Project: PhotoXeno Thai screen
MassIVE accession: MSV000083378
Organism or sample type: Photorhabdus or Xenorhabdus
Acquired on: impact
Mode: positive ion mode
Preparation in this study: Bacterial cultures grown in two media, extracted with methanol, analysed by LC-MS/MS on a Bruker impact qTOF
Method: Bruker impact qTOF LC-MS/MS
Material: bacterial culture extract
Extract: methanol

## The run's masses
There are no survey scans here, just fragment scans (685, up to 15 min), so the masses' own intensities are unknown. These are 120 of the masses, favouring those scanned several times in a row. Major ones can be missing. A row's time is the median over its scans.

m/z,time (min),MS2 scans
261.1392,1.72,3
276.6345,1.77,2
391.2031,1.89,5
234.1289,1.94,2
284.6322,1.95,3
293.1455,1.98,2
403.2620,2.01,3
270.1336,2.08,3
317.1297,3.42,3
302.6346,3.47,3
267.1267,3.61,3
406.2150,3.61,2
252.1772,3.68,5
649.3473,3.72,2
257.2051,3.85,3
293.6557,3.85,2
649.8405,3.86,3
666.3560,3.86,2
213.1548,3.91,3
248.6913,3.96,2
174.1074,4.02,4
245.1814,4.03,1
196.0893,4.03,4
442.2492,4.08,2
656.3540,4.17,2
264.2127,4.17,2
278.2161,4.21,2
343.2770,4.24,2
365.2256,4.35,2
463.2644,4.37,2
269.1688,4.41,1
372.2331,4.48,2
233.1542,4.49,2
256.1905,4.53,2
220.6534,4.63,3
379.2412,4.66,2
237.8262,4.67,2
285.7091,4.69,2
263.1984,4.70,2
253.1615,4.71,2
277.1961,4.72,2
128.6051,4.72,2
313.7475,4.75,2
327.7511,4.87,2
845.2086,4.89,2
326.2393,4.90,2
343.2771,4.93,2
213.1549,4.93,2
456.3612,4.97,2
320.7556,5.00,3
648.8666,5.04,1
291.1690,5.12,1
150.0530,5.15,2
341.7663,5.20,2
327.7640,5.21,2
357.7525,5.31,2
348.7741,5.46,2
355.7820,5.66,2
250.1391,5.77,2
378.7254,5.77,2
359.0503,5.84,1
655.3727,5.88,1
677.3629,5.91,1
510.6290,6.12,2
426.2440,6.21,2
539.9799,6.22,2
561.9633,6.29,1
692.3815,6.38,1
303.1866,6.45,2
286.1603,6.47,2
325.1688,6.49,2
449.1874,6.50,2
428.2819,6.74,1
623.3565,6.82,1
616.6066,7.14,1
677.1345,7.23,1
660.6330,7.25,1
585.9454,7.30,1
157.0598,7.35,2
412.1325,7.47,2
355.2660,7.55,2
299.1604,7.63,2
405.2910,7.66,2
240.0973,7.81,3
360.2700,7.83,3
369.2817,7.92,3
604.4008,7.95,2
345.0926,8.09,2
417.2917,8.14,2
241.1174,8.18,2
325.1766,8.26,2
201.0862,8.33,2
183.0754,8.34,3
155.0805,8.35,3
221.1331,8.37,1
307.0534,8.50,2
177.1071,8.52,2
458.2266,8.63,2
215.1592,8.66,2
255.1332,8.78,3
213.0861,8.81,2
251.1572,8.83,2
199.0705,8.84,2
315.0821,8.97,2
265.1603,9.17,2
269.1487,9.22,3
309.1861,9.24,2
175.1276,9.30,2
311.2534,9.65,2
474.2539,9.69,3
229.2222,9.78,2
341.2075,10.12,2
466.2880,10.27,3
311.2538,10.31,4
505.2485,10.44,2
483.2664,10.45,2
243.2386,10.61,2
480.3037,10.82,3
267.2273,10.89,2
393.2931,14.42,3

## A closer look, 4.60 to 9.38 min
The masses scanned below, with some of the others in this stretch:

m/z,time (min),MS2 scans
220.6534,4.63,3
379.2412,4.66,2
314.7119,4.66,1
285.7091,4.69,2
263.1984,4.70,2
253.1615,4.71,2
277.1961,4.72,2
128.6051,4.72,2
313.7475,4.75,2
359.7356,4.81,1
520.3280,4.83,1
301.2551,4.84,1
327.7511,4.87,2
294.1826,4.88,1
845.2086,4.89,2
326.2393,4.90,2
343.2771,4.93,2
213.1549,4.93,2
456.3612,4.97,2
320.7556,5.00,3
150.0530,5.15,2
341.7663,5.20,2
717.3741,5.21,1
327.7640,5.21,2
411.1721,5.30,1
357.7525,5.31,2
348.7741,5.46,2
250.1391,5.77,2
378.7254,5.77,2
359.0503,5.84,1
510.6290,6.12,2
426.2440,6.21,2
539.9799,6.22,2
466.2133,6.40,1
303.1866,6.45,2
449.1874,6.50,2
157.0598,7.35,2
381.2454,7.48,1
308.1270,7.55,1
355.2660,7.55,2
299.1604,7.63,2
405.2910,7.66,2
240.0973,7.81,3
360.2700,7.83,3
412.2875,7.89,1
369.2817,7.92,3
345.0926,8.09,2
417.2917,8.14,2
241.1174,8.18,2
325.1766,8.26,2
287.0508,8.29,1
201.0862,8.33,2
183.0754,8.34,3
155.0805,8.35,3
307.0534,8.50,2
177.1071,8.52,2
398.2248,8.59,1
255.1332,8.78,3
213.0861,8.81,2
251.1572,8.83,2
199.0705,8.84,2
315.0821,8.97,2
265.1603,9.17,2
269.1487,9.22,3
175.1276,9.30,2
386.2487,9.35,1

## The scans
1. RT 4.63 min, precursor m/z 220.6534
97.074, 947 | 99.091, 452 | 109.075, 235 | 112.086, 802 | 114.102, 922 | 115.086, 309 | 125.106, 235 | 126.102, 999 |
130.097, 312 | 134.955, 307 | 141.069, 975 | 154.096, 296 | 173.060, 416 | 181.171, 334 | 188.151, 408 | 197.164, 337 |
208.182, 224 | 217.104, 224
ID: No formula scored well. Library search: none.

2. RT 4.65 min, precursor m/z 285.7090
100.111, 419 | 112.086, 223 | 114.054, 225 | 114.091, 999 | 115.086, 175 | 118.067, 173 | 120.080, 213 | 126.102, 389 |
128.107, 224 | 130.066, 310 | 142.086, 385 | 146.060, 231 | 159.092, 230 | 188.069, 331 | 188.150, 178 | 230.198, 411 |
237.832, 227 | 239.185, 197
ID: No formula scored well. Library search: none.

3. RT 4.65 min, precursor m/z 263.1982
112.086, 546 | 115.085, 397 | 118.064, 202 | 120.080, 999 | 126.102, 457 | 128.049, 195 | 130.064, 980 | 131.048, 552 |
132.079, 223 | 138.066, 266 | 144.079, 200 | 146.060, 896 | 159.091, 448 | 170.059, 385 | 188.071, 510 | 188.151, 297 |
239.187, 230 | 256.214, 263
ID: Small ions: 115.085 C5H11N2O+. No formula scored well. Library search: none.

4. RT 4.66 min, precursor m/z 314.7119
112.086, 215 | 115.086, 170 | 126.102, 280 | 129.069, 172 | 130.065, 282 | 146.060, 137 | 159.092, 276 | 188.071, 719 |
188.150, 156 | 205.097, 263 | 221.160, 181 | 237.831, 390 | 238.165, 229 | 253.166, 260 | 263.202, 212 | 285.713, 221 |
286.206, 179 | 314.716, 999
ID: No formula scored well. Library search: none.

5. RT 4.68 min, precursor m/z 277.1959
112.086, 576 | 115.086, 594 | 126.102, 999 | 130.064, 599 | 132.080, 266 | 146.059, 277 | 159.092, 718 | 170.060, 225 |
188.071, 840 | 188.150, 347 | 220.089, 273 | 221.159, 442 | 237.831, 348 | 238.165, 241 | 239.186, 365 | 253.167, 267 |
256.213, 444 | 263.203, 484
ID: Small ions: 115.086 C5H11N2O+. No formula scored well. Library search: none.

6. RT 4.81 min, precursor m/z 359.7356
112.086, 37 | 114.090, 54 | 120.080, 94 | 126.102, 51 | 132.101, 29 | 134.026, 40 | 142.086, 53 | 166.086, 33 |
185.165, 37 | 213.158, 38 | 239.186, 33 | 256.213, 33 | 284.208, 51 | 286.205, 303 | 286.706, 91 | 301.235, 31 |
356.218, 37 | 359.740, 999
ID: No formula scored well. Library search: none.

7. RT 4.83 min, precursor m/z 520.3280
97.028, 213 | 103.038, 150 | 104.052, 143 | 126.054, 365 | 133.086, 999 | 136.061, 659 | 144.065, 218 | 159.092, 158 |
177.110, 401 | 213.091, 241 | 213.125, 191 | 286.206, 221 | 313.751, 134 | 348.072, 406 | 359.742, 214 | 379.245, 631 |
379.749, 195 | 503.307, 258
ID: Tentative composition C22H50NO12+. (p = 0.64).
Annotated peaks:
  97.028 C5H5O2+
  103.038 C4H7O3+
  133.086 C6H13O3+
  177.110 C8H17O4+
  213.091 C14H13O2+
  213.125 C15H17O+
  503.307 C22H47O12+

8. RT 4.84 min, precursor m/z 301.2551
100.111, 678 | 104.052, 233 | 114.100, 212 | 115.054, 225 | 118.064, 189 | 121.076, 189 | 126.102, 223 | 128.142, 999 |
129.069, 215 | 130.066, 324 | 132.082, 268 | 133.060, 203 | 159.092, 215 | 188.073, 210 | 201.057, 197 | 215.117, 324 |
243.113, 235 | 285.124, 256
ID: Small ions: 128.142 C8H18N+, 100.111 C6H14N+. No formula scored well. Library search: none.

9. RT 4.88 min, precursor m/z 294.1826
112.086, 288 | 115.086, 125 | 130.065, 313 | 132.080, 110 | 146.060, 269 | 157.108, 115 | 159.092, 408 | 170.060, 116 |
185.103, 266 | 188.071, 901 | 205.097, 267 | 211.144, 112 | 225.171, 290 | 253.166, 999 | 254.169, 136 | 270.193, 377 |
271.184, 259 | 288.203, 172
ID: Small ions: 115.086 C5H11N2O+. No formula scored well. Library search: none.

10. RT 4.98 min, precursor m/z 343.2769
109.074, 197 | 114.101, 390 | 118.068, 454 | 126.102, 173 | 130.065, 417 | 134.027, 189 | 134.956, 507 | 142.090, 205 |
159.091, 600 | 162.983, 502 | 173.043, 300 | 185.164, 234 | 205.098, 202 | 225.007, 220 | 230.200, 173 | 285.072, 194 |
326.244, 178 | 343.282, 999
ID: Tentative composition C16H35N6O2+. A better scan would help confirm this.

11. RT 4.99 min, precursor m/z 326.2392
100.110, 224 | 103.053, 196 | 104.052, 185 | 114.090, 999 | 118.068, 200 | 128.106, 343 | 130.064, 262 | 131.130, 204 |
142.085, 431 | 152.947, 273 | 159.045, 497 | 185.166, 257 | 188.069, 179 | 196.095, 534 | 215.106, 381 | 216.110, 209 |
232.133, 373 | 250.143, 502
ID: Small ions: 131.130 C5H15N4+, 100.110 C6H14N+. No formula scored well. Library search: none.

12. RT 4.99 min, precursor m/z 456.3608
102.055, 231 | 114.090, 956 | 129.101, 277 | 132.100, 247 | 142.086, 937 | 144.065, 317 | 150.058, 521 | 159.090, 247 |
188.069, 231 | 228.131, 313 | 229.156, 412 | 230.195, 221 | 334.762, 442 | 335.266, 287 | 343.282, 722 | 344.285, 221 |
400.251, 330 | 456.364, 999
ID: Small ions: 102.055 C4H8NO2+. No formula scored well. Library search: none.

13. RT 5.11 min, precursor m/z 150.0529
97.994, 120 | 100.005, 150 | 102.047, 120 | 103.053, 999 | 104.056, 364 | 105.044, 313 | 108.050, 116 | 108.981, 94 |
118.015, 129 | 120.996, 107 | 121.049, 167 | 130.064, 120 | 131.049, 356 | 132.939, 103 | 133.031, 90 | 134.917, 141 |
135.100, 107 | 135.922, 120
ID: Tentative composition C8H8NO2+. A better scan would help confirm this. Some main peaks are unassigned, so the spectrum may be mixed.

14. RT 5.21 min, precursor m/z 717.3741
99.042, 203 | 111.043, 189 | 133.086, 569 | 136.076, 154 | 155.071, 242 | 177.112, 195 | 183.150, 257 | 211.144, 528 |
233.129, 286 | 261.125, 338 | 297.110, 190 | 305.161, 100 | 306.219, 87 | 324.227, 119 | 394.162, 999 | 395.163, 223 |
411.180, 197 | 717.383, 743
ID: Likely formula C35H52N6O10 ([M+H]+, ion C35H53N6O10+). A better scan would help confirm this. (p = 0.86).
Annotated peaks:
  111.043 C6H7O2+
  136.076 C8H10NO+
  155.071 C8H11O3+
  211.144 C11H19N2O2+
  717.383 C35H53N6O10+ (precursor)

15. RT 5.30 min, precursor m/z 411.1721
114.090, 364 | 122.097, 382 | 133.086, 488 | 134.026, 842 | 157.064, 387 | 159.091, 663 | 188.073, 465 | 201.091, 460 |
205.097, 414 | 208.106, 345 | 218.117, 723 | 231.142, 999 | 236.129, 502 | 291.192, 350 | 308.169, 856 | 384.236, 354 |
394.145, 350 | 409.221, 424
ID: Precursor loses NH3 to 394.145. Small ions: 122.097 C8H12N+. Formula candidates: C23H27N2O3S+ 0.45. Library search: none.

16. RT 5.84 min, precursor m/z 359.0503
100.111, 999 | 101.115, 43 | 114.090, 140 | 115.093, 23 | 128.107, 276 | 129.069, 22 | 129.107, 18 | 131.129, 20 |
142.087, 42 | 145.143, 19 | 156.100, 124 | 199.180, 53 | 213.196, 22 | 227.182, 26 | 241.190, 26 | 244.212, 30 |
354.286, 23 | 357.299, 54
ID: Small ions: 100.111 C6H14N+. Formula candidates: C17H15N2O3S2+ 0.19; C13H15N2O8S+ 0.12. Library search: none.

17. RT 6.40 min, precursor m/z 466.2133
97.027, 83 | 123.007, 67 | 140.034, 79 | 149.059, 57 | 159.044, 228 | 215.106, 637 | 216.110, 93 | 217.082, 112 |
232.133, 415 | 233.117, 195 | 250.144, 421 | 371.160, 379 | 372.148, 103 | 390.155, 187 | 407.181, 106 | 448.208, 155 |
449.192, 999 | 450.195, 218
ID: Tentatively CC(=O)NC1CC(=O)OC1C(O)C(=O)NC(CC(C)C)C1Cc2cccc(O)c2C(=O)O1 or a related isomer (C22H28N2O8, [M+NH4]+). (p = 0.51).
Candidates, with the chance of each:
  CC(=O)NC1CC(=O)OC1C(O)C(=O)NC(CC(C)C)C1Cc2cccc(O)c2C(=O)O1 as [M+NH4]+ 0.38
  CC(=O)NC(CC(N)=O)C(O)C(O)C(=O)NC(CC(C)C)C1Cc2cccc(O)c2C(=O)O1 as [M+H]+ 0.14
  not listed 0.48
Annotated peaks:
  97.027 C5H5O2+
  140.034 C6H6NO3+
  149.059 C9H9O2+
  159.044 C10H7O2+
  215.106 C14H15O2+
  217.082 C8H13N2O5+
  232.133 C14H18NO2+
  233.117 C14H17O3+
  250.144 C14H20NO3+
  371.160 C20H23N2O5+
  390.155 C20H24NO7+
  407.181 C20H27N2O7+
  448.208 C22H30N3O7+
  449.192 C22H29N2O8+

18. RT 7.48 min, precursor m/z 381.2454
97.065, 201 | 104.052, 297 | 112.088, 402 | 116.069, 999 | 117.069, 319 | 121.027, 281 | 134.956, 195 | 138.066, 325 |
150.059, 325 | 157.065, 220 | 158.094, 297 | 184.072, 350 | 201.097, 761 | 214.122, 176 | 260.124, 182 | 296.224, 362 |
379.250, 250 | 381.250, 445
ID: Small ions: 116.069 C5H10NO2+. No formula scored well. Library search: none.

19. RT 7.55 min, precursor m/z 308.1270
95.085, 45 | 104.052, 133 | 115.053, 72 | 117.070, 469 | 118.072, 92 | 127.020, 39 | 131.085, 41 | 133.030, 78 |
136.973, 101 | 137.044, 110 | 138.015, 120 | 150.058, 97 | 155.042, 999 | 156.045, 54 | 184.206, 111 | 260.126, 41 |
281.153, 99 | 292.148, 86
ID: Tentative composition C16H22NO3S+. A better scan would help confirm this. Some main peaks are unassigned, so the spectrum may be mixed.

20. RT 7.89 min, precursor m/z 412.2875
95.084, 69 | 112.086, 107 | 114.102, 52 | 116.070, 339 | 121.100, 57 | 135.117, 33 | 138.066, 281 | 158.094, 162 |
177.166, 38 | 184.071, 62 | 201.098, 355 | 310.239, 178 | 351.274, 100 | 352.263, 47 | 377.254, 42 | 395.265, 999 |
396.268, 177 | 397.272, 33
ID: Small ions: 116.070 C5H10NO2+. Formula candidates: C19H42NO8+ 0.26. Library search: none.

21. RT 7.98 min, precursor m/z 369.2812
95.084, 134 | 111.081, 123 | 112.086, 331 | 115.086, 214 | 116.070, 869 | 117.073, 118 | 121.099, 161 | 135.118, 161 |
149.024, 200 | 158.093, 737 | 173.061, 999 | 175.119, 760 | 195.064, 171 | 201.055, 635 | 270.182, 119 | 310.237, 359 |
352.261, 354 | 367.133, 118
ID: A weak lead: FA 13:1 amide of arginine, C19H36N4O3, [M+H]+. (p = 0.58).
Annotated peaks:
  95.084 C7H11+
  111.081 C7H11O+
  112.086 C5H10N3+
  115.086 C5H11N2O+
  116.070 C5H10NO2+
  121.099 C9H13+
  149.024 C8H5O3+
  173.061 C11H9O2+
  201.055 C12H9O3+
  310.237 C18H32NO3+
  352.261 C19H34N3O3+

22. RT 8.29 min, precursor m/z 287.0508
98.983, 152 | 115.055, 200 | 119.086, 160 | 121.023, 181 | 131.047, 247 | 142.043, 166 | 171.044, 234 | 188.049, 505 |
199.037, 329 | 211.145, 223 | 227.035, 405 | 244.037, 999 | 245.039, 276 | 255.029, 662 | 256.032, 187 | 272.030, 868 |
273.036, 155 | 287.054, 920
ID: Tentative composition C15H11O6+. (p = 0.55).
Annotated peaks:
  115.055 C9H7+
  131.047 C9H7O+
  171.044 C11H7O2+
  199.037 C12H7O3+
  227.035 C13H7O4+
  287.054 C15H11O6+ (precursor)

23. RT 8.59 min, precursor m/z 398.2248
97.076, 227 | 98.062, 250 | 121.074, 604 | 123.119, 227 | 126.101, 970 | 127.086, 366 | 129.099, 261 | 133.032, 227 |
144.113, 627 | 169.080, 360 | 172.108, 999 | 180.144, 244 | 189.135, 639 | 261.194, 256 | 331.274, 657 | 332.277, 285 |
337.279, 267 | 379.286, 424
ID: Tentative composition C17H37NO7P+. A better scan would help confirm this.

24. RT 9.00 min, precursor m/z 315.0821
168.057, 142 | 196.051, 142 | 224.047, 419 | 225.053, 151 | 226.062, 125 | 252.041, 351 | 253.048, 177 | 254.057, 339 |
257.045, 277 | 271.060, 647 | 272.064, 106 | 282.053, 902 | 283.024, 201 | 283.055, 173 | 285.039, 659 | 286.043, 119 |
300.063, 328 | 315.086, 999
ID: Likely formula C17H14O6 ([M+H]+, ion C17H15O6+). (p = 0.81).
Annotated peaks:
  253.048 C15H9O4+
  257.045 C14H9O5+
  271.060 C15H11O5+
  285.039 C15H9O6+
  315.086 C17H15O6+ (precursor)

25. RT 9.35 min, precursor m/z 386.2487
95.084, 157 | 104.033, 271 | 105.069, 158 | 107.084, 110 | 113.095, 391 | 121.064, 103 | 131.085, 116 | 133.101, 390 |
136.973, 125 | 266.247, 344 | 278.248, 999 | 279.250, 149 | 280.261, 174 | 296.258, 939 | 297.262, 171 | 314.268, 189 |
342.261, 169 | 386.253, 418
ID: Likely formula C20H35NO6 ([M+H]+, ion C20H36NO6+). (p = 0.80).
Annotated peaks:
  95.084 C7H11+
  104.033 C3H6NO3+
  105.069 C8H9+
  107.084 C8H11+
  113.095 C7H13O+
  121.064 C8H9O+
  131.085 C10H11+
  133.101 C10H13+
  266.247 C17H32NO+
  278.248 C18H32NO+
  280.261 C18H34NO+
  296.258 C18H34NO2+
  314.268 C18H36NO3+
  342.261 C19H36NO4+
  386.253 C20H36NO6+ (precursor)

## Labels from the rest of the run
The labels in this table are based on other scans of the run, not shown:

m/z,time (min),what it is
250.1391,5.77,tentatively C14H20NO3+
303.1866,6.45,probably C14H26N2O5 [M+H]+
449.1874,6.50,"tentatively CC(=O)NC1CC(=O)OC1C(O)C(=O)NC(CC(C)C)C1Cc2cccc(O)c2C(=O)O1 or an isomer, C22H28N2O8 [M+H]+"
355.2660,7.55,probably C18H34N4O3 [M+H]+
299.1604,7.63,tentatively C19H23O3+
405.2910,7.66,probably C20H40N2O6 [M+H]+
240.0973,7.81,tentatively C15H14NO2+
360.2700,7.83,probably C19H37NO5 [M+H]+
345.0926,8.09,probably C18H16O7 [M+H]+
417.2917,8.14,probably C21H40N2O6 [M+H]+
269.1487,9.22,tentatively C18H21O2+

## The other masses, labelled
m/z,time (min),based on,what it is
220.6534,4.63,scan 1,unlabelled
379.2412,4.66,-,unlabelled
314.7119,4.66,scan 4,unlabelled
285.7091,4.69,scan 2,unlabelled
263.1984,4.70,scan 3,unlabelled
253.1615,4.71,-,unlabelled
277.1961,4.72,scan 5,unlabelled
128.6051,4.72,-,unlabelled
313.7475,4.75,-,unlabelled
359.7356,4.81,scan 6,unlabelled
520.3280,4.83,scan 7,tentatively C22H50NO12+
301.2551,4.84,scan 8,unlabelled
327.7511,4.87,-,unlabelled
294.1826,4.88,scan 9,unlabelled
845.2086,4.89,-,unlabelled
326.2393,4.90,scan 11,unlabelled
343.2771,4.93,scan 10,tentatively C16H35N6O2+
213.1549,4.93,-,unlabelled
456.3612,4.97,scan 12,unlabelled
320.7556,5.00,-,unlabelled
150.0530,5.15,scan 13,tentatively C8H8NO2+ (the spectrum may be mixed)
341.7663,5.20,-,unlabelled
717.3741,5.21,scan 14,probably C35H52N6O10 [M+H]+
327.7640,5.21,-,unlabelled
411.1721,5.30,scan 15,unlabelled
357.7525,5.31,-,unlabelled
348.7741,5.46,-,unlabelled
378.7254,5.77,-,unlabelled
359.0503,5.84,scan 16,unlabelled
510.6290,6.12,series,"likely an ethoxylated polymer, one of a series with steps of C2H4O"
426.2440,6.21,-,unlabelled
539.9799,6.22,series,"likely an ethoxylated polymer, one of a series with steps of C2H4O"
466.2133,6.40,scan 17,"tentatively CC(=O)NC1CC(=O)OC1C(O)C(=O)NC(CC(C)C)C1Cc2cccc(O)c2C(=O)O1 or an isomer, C22H28N2O8 [M+NH4]+"
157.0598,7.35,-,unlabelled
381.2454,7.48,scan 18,unlabelled
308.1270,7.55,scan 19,tentatively C16H22NO3S+ (the spectrum may be mixed)
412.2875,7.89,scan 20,unlabelled
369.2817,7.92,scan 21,"tentatively FA 13:1 amide of arginine, C19H36N4O3 [M+H]+"
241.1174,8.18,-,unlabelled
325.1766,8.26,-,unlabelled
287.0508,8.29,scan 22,tentatively C15H11O6+
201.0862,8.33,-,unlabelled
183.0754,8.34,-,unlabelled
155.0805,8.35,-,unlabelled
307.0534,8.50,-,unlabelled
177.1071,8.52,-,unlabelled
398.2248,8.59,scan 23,tentatively C17H37NO7P+
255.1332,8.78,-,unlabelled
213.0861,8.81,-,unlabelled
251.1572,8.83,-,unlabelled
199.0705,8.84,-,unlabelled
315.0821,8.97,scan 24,probably C17H14O6 [M+H]+
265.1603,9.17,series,"likely an ethoxylated polymer, one of a series with steps of C2H4O"
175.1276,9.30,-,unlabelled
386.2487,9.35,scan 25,probably C20H35NO6 [M+H]+